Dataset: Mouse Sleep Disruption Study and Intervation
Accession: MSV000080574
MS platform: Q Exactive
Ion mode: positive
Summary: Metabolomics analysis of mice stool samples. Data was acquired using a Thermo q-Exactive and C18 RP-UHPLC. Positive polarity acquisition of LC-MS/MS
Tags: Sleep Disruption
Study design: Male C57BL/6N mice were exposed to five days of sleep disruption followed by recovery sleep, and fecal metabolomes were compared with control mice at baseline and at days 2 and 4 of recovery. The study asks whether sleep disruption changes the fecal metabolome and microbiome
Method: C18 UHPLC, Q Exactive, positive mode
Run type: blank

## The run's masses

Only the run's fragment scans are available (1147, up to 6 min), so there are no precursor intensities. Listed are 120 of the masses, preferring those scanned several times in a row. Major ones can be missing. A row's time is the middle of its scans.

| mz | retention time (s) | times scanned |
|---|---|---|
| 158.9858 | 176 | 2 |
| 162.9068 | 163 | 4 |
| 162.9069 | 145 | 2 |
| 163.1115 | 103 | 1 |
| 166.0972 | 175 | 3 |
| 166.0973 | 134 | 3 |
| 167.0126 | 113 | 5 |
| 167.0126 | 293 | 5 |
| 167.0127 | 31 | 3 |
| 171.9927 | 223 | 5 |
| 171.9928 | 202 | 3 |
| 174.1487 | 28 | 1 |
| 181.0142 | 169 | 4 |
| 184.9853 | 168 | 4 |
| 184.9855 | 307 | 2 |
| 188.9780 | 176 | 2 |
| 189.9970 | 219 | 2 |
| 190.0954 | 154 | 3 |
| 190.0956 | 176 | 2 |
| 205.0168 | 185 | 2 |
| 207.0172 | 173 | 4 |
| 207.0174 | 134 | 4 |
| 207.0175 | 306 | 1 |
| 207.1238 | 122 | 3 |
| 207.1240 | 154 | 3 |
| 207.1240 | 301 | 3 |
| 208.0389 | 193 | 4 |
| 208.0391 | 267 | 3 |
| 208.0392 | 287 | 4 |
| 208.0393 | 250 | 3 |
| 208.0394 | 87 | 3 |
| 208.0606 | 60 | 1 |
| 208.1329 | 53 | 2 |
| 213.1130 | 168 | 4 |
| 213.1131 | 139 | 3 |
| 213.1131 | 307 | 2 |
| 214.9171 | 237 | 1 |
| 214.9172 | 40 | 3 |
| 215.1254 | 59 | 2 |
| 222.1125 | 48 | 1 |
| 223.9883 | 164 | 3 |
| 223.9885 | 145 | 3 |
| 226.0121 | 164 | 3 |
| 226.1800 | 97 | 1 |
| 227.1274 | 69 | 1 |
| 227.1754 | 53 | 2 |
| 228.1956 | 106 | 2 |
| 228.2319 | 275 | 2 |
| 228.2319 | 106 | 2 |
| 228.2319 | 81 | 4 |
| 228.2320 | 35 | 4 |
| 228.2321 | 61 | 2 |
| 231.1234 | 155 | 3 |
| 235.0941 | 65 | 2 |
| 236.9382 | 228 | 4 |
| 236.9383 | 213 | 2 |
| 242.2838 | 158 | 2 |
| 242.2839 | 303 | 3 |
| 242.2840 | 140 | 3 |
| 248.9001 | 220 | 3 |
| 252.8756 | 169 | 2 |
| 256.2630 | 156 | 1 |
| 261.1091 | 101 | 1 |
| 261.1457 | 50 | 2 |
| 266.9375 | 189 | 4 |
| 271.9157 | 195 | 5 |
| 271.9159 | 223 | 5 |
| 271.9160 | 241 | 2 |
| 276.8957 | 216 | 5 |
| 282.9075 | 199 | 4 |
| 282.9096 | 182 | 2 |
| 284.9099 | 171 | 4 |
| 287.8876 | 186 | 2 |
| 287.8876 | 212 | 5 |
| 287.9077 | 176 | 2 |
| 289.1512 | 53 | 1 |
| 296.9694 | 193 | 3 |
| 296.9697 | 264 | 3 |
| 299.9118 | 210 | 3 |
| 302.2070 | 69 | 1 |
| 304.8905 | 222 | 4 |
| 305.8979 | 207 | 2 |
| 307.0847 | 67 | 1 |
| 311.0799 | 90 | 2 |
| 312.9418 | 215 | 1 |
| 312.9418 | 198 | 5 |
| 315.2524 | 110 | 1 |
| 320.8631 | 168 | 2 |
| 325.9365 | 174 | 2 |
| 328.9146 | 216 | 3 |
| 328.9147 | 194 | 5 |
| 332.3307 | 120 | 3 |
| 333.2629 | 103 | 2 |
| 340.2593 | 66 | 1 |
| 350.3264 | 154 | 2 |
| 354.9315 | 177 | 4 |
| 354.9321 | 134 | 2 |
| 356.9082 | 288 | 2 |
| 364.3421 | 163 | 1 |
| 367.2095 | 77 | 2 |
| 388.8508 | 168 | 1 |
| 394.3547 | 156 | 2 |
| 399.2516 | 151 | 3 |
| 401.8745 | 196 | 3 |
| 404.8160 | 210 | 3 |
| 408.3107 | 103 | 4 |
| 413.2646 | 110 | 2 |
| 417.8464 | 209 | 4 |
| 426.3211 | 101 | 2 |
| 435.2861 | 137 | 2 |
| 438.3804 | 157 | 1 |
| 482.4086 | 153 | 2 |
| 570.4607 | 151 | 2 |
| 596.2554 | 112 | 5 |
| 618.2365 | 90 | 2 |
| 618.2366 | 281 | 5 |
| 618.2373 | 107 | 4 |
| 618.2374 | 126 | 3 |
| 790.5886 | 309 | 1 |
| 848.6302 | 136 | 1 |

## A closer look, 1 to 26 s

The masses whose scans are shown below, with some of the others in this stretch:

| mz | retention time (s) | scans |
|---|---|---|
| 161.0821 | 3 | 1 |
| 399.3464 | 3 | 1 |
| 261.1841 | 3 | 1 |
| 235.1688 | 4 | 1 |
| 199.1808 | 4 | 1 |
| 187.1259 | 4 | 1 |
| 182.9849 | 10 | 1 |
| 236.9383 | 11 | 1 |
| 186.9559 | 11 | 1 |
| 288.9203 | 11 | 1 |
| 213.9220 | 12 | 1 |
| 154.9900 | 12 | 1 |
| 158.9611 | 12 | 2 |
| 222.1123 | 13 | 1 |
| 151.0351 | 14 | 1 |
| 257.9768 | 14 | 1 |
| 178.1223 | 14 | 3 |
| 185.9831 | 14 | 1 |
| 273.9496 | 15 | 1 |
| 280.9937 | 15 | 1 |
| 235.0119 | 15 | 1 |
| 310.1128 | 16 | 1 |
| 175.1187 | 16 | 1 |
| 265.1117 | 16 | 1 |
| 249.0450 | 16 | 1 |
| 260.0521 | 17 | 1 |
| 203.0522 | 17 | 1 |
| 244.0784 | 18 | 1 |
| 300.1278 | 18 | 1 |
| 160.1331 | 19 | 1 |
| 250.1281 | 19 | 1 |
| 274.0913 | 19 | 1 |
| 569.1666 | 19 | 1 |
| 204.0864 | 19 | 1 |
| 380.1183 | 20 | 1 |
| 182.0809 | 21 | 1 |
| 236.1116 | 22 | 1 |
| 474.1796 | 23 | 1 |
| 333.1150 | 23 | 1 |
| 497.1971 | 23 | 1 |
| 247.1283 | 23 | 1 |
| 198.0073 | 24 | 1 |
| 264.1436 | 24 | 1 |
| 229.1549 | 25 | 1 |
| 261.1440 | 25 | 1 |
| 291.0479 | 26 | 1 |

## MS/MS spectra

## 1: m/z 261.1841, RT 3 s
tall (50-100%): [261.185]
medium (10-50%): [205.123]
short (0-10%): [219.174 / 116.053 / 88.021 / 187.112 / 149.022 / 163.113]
C17H25O2+; most likely C17H24O2 as [M+H]+. No structure assigned. This scan alone may not settle the call.
Annotated peaks: m/z 261.185 C17H25O2+ (precursor); m/z 219.174 C15H23O+ (C2H2O lost); m/z 205.123 C13H17O2+ (C4H8 lost); m/z 187.112 C13H15O+ (C4H10O lost)

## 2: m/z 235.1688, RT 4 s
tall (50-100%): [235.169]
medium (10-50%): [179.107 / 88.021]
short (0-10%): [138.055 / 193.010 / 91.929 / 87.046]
[M+H]+ of C15H22O2; best candidate, uncertain: 3,5-Ditert-butyl-4-hydroxybenzaldehyde, CC(C)(C)c1cc(C=O)cc(C(C)(C)C)c1O.
Annotated peaks: m/z 235.169 C15H23O2+ (precursor); m/z 179.107 C11H15O2+ (C4H8 lost)
Chance of each structure for C15H22O2 [M+H]+: 3,5-Ditert-butyl-4-hydroxybenzaldehyde, CC(C)(C)c1cc(C=O)cc(C(C)(C)C)c1O 0.62; something else 0.38

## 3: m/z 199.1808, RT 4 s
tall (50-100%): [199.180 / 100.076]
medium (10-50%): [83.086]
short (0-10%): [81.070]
Ion formula probably C11H23N2O+.
Annotated peaks: m/z 199.180 C11H23N2O+ (precursor); m/z 100.076 C5H10NO+ (C6H13N lost); m/z 83.086 C6H11+; m/z 81.070 C6H9+

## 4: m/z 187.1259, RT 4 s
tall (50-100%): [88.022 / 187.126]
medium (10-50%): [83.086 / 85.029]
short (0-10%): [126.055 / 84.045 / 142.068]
Likely 3-cyclohexyl-1,1-dimethylthiourea, CN(C)C(=S)NC1CCCCC1 (C9H18N2S, [M+H]+).
Annotated peaks: m/z 187.126 C9H19N2S+ (precursor); m/z 142.068 C7H12NS+ (C2H7N lost); m/z 88.022 C3H6NS+ (C6H13N lost); m/z 83.086 C6H11+ from *C1CCCCC1
Chance of each structure for C9H18N2S [M+H]+: 3-cyclohexyl-1,1-dimethylthiourea, CN(C)C(=S)NC1CCCCC1 0.75; something else 0.25

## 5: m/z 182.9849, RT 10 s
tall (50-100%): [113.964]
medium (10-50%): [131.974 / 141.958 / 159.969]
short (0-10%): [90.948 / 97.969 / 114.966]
Likely inorganic or metal-containing ion.

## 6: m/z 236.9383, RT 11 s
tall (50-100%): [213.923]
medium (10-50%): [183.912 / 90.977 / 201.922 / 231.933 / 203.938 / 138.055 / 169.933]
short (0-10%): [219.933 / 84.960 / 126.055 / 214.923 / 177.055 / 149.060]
Likely inorganic or metal-containing ion.

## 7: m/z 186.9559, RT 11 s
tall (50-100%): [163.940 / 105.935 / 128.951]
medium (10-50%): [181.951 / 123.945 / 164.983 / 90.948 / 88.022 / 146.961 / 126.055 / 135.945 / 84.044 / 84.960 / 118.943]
Likely inorganic or metal-containing ion.

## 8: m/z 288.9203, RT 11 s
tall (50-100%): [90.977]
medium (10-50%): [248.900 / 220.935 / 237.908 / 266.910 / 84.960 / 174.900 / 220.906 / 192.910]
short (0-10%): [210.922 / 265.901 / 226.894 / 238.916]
Likely inorganic or metal-containing ion.

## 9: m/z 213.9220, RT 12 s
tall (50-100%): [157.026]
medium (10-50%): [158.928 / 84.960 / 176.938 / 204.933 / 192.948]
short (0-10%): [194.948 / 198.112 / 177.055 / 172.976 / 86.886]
Likely inorganic or metal-containing ion.

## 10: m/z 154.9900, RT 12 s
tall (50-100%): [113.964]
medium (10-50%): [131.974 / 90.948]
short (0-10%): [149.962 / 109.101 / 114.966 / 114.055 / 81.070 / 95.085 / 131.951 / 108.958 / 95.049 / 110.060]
Likely inorganic or metal-containing ion.

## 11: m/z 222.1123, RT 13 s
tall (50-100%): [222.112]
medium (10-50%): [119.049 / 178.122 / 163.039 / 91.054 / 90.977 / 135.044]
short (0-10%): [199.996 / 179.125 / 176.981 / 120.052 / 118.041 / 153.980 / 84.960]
Ion formula probably C12H16NO3+.
Annotated peaks: m/z 222.112 C12H16NO3+ (precursor); m/z 178.122 C11H16NO+ (CO2 lost); m/z 163.039 C9H7O3+ (C3H9N lost); m/z 135.044 C8H7O2+ (C4H9NO lost); m/z 119.049 C8H7O+; m/z 91.054 C7H7+

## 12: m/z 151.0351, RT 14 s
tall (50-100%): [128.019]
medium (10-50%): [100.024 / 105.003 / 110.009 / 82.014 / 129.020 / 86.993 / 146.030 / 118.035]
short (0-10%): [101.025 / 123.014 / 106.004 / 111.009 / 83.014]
Probably not a sample metabolite as such: magnesium adduct ion, MgC5H7N2O2+.

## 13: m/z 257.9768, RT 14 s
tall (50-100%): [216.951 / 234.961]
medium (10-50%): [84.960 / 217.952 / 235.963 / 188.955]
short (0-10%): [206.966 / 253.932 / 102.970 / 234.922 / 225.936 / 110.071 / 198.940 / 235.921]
Likely inorganic or metal-containing ion.

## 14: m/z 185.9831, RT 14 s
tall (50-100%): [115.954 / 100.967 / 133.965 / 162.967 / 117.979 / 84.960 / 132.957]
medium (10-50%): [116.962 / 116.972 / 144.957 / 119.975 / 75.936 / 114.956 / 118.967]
Likely inorganic or metal-containing ion.

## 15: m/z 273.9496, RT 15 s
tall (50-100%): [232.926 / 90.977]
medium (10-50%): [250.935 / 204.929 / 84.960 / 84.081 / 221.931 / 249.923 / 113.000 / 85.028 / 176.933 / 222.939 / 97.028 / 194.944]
Likely inorganic or metal-containing ion.

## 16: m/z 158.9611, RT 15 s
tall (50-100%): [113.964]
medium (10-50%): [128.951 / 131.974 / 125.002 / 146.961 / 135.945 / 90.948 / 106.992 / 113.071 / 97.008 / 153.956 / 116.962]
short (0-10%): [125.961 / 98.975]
Likely inorganic or metal-containing ion.

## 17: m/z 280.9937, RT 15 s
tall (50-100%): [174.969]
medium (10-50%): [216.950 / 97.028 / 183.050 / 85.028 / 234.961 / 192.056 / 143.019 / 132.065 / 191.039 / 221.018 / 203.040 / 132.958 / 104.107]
Likely inorganic or metal-containing ion. This scan alone may not settle the call.

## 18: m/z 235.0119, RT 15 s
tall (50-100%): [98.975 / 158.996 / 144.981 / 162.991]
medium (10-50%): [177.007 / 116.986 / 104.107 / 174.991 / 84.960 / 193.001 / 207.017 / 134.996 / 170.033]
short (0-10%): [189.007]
Probably not a sample metabolite as such: calcium adduct ion, CaC6H11O7+.

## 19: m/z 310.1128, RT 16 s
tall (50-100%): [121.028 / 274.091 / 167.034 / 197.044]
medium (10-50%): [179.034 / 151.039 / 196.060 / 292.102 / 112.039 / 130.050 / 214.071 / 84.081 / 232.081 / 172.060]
[M+H]+ of C11H19NO9; best candidate, uncertain: N-acetylneuraminate, CC(=O)NC1C(O)CC(O)(C(=O)O)OC1C(O)C(O)CO. Likely class: Organooxygen compounds.
Annotated peaks: m/z 292.102 C11H18NO8+ (H2O lost); m/z 274.091 C11H16NO7+ (2 H2O lost); m/z 232.081 C9H14NO6+ (C2H6O3 lost); m/z 214.071 C9H12NO5+; m/z 197.044 C9H9O5+; m/z 196.060 C9H10NO4+; m/z 179.034 C9H7O4+; m/z 172.060 C7H10NO4+; m/z 167.034 C8H7O4+; m/z 151.039 C8H7O3+; m/z 130.050 C5H8NO3+; m/z 121.028 C7H5O2+; m/z 112.039 C5H6NO2+; m/z 84.081 C5H10N+
Chance of each structure for C11H19NO9 [M+H]+: N-acetylneuraminate, CC(=O)NC1C(O)CC(O)(C(=O)O)OC1C(O)C(O)CO 0.65; Aceneuramic acid, CC(=O)NC(C(O)CC(=O)C(=O)O)C(O)C(O)C(O)CO 0.06; something else 0.29

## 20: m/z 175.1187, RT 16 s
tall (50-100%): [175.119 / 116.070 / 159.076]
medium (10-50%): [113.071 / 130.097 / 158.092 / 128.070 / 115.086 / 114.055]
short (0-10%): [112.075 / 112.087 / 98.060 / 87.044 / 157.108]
Likely Arginine, NC(N)=NCCCC(N)C(=O)O (C6H14N4O2, [M+H]+). Likely class: Carboxylic acids and derivatives.
Annotated peaks: m/z 175.119 C6H15N4O2+ (precursor); m/z 158.092 C6H12N3O2+ (NH3 lost); m/z 157.108 C6H13N4O+ (H2O lost); m/z 130.097 C5H12N3O+ (CH3NO lost); m/z 116.070 C5H10NO2+ from *CCCC(N)C(=O)O; m/z 115.086 C5H11N2O+ (CH4N2O lost); m/z 114.055 C5H8NO2+ (CH7N3 lost); m/z 113.071 C5H9N2O+ (CH6N2O lost); m/z 112.087 C5H10N3+ (CH5NO2 lost); m/z 98.060 C5H8NO+ (CH7N3O lost); m/z 87.044 C4H7O2+ (C2H8N4 lost)
Chance of each structure for C6H14N4O2 [M+H]+: Arginine, NC(N)=NCCCC(N)C(=O)O 0.82; something else 0.18

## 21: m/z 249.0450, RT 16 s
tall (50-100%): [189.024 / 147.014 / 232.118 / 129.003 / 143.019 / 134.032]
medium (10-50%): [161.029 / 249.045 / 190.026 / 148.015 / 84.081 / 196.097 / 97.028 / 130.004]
Neutral losses: C2H4O2 to 189.024. No formula scored well. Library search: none.

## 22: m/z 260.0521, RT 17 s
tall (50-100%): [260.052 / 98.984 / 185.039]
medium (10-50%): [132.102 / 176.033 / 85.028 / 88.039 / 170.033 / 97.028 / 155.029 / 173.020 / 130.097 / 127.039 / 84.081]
Ion formula probably C6H15NO8P+. The call may need more than this one scan.
Annotated peaks: m/z 260.052 C6H15NO8P+ (precursor); m/z 173.020 C3H10O6P+ (C3H5NO2 lost); m/z 127.039 C6H7O3+; m/z 98.984 H4O4P+; m/z 97.028 C5H5O2+; m/z 88.039 C3H6NO2+; m/z 85.028 C4H5O2+; m/z 84.081 C5H10N+
Chance of each structure for C6H14NO8P [M+H]+: glycero-3-phosphoserine, NC(COP(=O)(O)OCC(O)CO)C(=O)O 0.39; something else 0.61

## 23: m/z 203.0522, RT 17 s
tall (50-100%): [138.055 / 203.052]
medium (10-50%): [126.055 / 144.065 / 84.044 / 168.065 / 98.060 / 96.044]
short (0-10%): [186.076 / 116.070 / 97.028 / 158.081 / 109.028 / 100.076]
Ion formula probably C6H12NaO6+. This scan alone may not settle the call. Some main peaks are unassigned, so the spectrum may be mixed.

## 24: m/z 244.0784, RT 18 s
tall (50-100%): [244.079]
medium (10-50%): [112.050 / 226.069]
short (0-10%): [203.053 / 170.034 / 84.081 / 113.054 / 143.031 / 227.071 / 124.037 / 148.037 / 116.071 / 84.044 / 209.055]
Ion formula C8H15NNaO6+; adduct and structure open.

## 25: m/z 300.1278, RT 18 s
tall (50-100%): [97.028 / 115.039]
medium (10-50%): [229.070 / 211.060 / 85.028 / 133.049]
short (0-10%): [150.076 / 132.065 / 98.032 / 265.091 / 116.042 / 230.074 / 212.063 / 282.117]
C10H22NO9+; most likely C10H18O9 as [M+NH4]+. No structure assigned. Likely class: Organooxygen compounds.
Annotated peaks: m/z 229.070 C10H13O6+; m/z 211.060 C10H11O5+; m/z 150.076 C5H12NO4+; m/z 133.049 C5H9O4+; m/z 115.039 C5H7O3+; m/z 97.028 C5H5O2+; m/z 85.028 C4H5O2+
Chance of each structure for C10H18O9 [M+NH4]+: Arabinopyranobiose, OC1COC(OC2C(O)COC(O)C2O)C(O)C1O 0.06; 2-O-b-Xylopyranosyl-arabinose, OC1COC(OC2C(O)OCC(O)C2O)C(O)C1O 0.05; something else 0.89

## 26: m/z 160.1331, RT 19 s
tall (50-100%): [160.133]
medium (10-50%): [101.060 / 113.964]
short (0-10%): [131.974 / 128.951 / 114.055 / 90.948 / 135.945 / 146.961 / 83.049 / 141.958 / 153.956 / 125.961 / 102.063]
Ion formula probably C8H18NO2+.

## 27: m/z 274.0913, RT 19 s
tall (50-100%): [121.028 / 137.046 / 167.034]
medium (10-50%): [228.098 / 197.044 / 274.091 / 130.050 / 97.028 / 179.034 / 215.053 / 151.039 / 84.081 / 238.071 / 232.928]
Comes out with scan 19, and together they fit one molecule, C11H19NO9, as [M+H]+ there and [M+H-2H2O]+ here. So this ion is probably C11H16NO7+.
Annotated peaks: m/z 274.091 C11H16NO7+ (precursor); m/z 238.071 C11H12NO5+ (2 H2O lost); m/z 197.044 C9H9O5+ (C2H7NO2 lost); m/z 179.034 C9H7O4+; m/z 167.034 C8H7O4+; m/z 151.039 C8H7O3+; m/z 130.050 C5H8NO3+; m/z 121.028 C7H5O2+; m/z 97.028 C5H5O2+; m/z 84.081 C5H10N+
Chance of each structure for C11H17NO8 [M+H-H2O]+: 5-N-Acetyl-2-deoxy-2,3-didehydro-neuraminic acid, CC(=O)NC1C(O)C=C(C(=O)O)OC1C(O)C(O)CO 0.47; something else 0.53

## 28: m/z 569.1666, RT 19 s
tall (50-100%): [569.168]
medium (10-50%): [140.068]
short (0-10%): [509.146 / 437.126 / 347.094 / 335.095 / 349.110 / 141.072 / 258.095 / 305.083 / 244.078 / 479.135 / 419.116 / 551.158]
Ion formula probably C20H34NaO17+. This scan alone may not settle the call.

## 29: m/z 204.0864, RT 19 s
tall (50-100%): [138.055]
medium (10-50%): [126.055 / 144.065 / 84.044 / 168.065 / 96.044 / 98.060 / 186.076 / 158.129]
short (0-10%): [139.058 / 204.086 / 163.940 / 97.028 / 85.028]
Ion formula C8H14NO5+; adduct and structure open. May be an in-source fragment.
Annotated peaks: m/z 204.086 C8H14NO5+ (precursor); m/z 186.076 C8H12NO4+ (H2O lost); m/z 168.065 C8H10NO3+ (2 H2O lost); m/z 144.065 C6H10NO3+ (C2H4O2 lost); m/z 138.055 C7H8NO2+; m/z 126.055 C6H8NO2+ (C2H6O3 lost); m/z 98.060 C5H8NO+; m/z 97.028 C5H5O2+; m/z 96.044 C5H6NO+; m/z 85.028 C4H5O2+; m/z 84.044 C4H6NO+

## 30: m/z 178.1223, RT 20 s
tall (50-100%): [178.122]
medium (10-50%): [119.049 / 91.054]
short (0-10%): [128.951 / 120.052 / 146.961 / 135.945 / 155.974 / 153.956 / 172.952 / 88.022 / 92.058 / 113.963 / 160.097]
Likely trimethyl(phenacyl)azanium, C[N+](C)(C)CC(=O)c1ccccc1 (C11H16NO, [M]+). This scan alone may not settle the call.
Annotated peaks: m/z 178.122 C11H16NO+ (precursor); m/z 119.049 C8H7O+ from *CC(=O)c1ccccc1; m/z 91.054 C7H7+ (C4H9NO lost)
Chance of each structure for C11H16NO [M]+: trimethyl(phenacyl)azanium, C[N+](C)(C)CC(=O)c1ccccc1 0.72; something else 0.28

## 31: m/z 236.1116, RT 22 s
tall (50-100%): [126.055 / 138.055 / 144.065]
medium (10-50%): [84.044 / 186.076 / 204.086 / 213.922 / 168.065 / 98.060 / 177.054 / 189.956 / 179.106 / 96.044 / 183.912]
[M+H]+ of C9H17NO6; probably Methyl 2-acetamido-2-deoxy-glucopyranoside, COC1OC(CO)C(O)C(O)C1NC(C)=O or a near isomer. Likely class: Organooxygen compounds.
Annotated peaks: m/z 204.086 C8H14NO5+ (CH4O lost); m/z 186.076 C8H12NO4+; m/z 168.065 C8H10NO3+; m/z 144.065 C6H10NO3+ (C3H8O3 lost); m/z 138.055 C7H8NO2+; m/z 126.055 C6H8NO2+; m/z 98.060 C5H8NO+; m/z 96.044 C5H6NO+; m/z 84.044 C4H6NO+
Chance of each structure for C9H17NO6 [M+H]+: Methyl 2-acetamido-2-deoxy-glucopyranoside, COC1OC(CO)C(O)C(O)C1NC(C)=O 0.28; COC1OC(CO)C(O)C(NC(C)=O)C1O 0.04; COC1OC(C(O)CO)C(O)C1NC(C)=O 0.03; something else 0.65

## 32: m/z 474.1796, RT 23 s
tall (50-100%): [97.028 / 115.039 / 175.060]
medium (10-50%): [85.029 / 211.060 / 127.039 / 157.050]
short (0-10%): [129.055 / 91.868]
C17H32NO14+; most likely C17H28O14 as [M+NH4]+. No structure assigned. Likely class: Organooxygen compounds.
Annotated peaks: m/z 211.060 C10H11O5+; m/z 175.060 C7H11O5+; m/z 157.050 C7H9O4+; m/z 129.055 C6H9O3+; m/z 127.039 C6H7O3+; m/z 115.039 C5H7O3+; m/z 97.028 C5H5O2+; m/z 85.029 C4H5O2+

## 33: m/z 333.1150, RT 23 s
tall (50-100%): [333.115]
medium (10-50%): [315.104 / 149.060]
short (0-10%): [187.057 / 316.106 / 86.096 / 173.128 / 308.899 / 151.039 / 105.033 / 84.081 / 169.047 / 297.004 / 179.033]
Neutral losses: H2O to 315.104, C6H10O4 to 187.057. No formula scored well. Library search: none.

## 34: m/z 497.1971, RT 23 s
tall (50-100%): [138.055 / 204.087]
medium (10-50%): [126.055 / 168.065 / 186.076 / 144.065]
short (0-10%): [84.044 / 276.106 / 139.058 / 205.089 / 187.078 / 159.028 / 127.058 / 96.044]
Putatively (NAG)(NAM)-None (C19H32N2O13, [M+H]+): CC(=O)NC1C(OC2C(CO)OC(O)C(NC(C)=O)C2OC(C)C(=O)O)OC(CO)C(O)C1O. Class: Organic oxygen compounds / Organooxygen compounds.
Annotated peaks: m/z 204.087 C8H14NO5+ HexNAc oxonium; m/z 186.076 C8H12NO4+; m/z 168.065 C8H10NO3+; m/z 144.065 C6H10NO3+; m/z 138.055 C7H8NO2+; m/z 126.055 C6H8NO2+; m/z 84.044 C4H6NO+

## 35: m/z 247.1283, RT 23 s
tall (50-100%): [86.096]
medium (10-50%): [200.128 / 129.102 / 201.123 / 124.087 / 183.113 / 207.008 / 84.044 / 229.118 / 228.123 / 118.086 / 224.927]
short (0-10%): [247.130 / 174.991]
C10H19N2O5+; most likely C10H18N2O5 as [M+H]+. No structure assigned. Likely class: Carboxylic acids and derivatives.
Annotated peaks: m/z 247.130 C10H19N2O5+ (precursor); m/z 229.118 C10H17N2O4+ (H2O lost); m/z 201.123 C9H17N2O3+ (CH2O2 lost); m/z 183.113 C9H15N2O2+ (CH2O2 + H2O lost); m/z 129.102 C6H13N2O+; m/z 118.086 C5H12NO2+; m/z 86.096 C5H12N+; m/z 84.044 C4H6NO+
Chance of each structure for C10H18N2O5 [M+H]+: Ile-Asp, CCC(C)C(N)C(=O)NC(CC(=O)O)C(=O)O 0.07; Leu-Asp, CC(C)CC(N)C(=O)NC(CC(=O)O)C(=O)O 0.06; Asp-Ile, CCC(C)C(NC(=O)C(N)CC(=O)O)C(=O)O 0.04; aspartylleucine, CC(C)CC(NC(=O)C(N)CC(=O)O)C(=O)O 0.04; something else 0.79

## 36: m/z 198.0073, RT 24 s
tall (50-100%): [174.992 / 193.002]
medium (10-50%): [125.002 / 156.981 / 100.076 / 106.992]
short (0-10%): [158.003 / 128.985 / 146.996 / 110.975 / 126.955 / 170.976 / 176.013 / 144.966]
Probably not a sample metabolite as such: calcium adduct ion, CaC6H8NO4+.

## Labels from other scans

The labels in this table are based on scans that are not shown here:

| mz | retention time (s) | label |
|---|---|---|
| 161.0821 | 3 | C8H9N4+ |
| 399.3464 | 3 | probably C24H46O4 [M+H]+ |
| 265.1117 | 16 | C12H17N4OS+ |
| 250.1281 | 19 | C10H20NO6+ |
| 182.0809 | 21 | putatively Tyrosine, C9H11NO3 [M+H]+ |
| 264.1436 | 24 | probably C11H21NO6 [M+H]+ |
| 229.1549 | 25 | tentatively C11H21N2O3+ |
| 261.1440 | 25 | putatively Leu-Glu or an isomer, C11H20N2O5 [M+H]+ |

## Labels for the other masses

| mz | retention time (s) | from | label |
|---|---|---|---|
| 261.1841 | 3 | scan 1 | probably C17H24O2 [M+H]+ |
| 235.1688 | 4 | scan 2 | tentatively 3,5-Ditert-butyl-4-hydroxybenzaldehyde, C15H22O2 [M+H]+, usually a lab contaminant |
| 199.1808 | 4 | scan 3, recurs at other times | tentatively C11H23N2O+ (perhaps background, or a peak's tail) |
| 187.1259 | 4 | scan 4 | likely 3-cyclohexyl-1,1-dimethylthiourea, C9H18N2S [M+H]+ |
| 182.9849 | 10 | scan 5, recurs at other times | probably an inorganic or metal-containing ion (perhaps background, or a peak's tail) |
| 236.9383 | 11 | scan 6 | probably an inorganic or metal-containing ion |
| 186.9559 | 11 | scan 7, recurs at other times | probably an inorganic or metal-containing ion (perhaps background, or a peak's tail) |
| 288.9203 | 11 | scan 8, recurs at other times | probably an inorganic or metal-containing ion (perhaps background, or a peak's tail) |
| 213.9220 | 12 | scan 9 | probably an inorganic or metal-containing ion |
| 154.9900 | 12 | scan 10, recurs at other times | probably an inorganic or metal-containing ion (perhaps background, or a peak's tail) |
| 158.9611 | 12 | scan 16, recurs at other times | probably an inorganic or metal-containing ion (perhaps background, or a peak's tail) |
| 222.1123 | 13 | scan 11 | tentatively C12H16NO3+ |
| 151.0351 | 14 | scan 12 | probably a magnesium adduct ion |
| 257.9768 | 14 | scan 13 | probably an inorganic or metal-containing ion |
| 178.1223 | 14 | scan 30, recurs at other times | likely trimethyl(phenacyl)azanium, C11H16NO [M]+ (perhaps background, or a peak's tail) |
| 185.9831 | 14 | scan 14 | probably an inorganic or metal-containing ion |
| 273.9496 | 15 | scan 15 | probably an inorganic or metal-containing ion |
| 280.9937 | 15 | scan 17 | probably an inorganic or metal-containing ion |
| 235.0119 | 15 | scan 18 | probably a calcium adduct ion |
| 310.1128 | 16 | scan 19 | tentatively N-acetylneuraminate, C11H19NO9 [M+H]+ |
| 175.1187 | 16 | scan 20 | likely Arginine, C6H14N4O2 [M+H]+ |
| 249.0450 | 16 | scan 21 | unknown |
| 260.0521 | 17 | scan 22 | tentatively C6H15NO8P+ |
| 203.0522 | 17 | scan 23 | tentatively C6H12NaO6+ (the spectrum may be mixed) |
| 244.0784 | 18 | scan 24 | probably C8H15NNaO6+ |
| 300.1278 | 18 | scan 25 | probably C10H18O9 [M+NH4]+ |
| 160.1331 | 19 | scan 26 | tentatively C8H18NO2+ |
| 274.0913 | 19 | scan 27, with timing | probably [M+H-2H2O]+ of the molecule that gives 310.1128 (tentatively N-acetylneuraminate) |
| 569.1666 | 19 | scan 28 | tentatively C20H34NaO17+ |
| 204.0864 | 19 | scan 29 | C8H14NO5+ |
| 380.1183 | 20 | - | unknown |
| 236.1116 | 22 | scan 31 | likely Methyl 2-acetamido-2-deoxy-glucopyranoside or an isomer, C9H17NO6 [M+H]+ |
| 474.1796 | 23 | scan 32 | probably C17H28O14 [M+NH4]+ |
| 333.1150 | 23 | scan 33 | unknown |
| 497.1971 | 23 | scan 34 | putatively (NAG)(NAM)-None, C19H32N2O13 [M+H]+ |
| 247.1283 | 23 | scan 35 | probably C10H18N2O5 [M+H]+ |
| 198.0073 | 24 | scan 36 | probably a calcium adduct ion |
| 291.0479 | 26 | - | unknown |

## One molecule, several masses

- At 16 s, 2 masses probably come from one molecule, tentatively N-acetylneuraminate (C11H19NO9): 310.1128 [M+H]+ and 274.0913 [M+H-2H2O]+.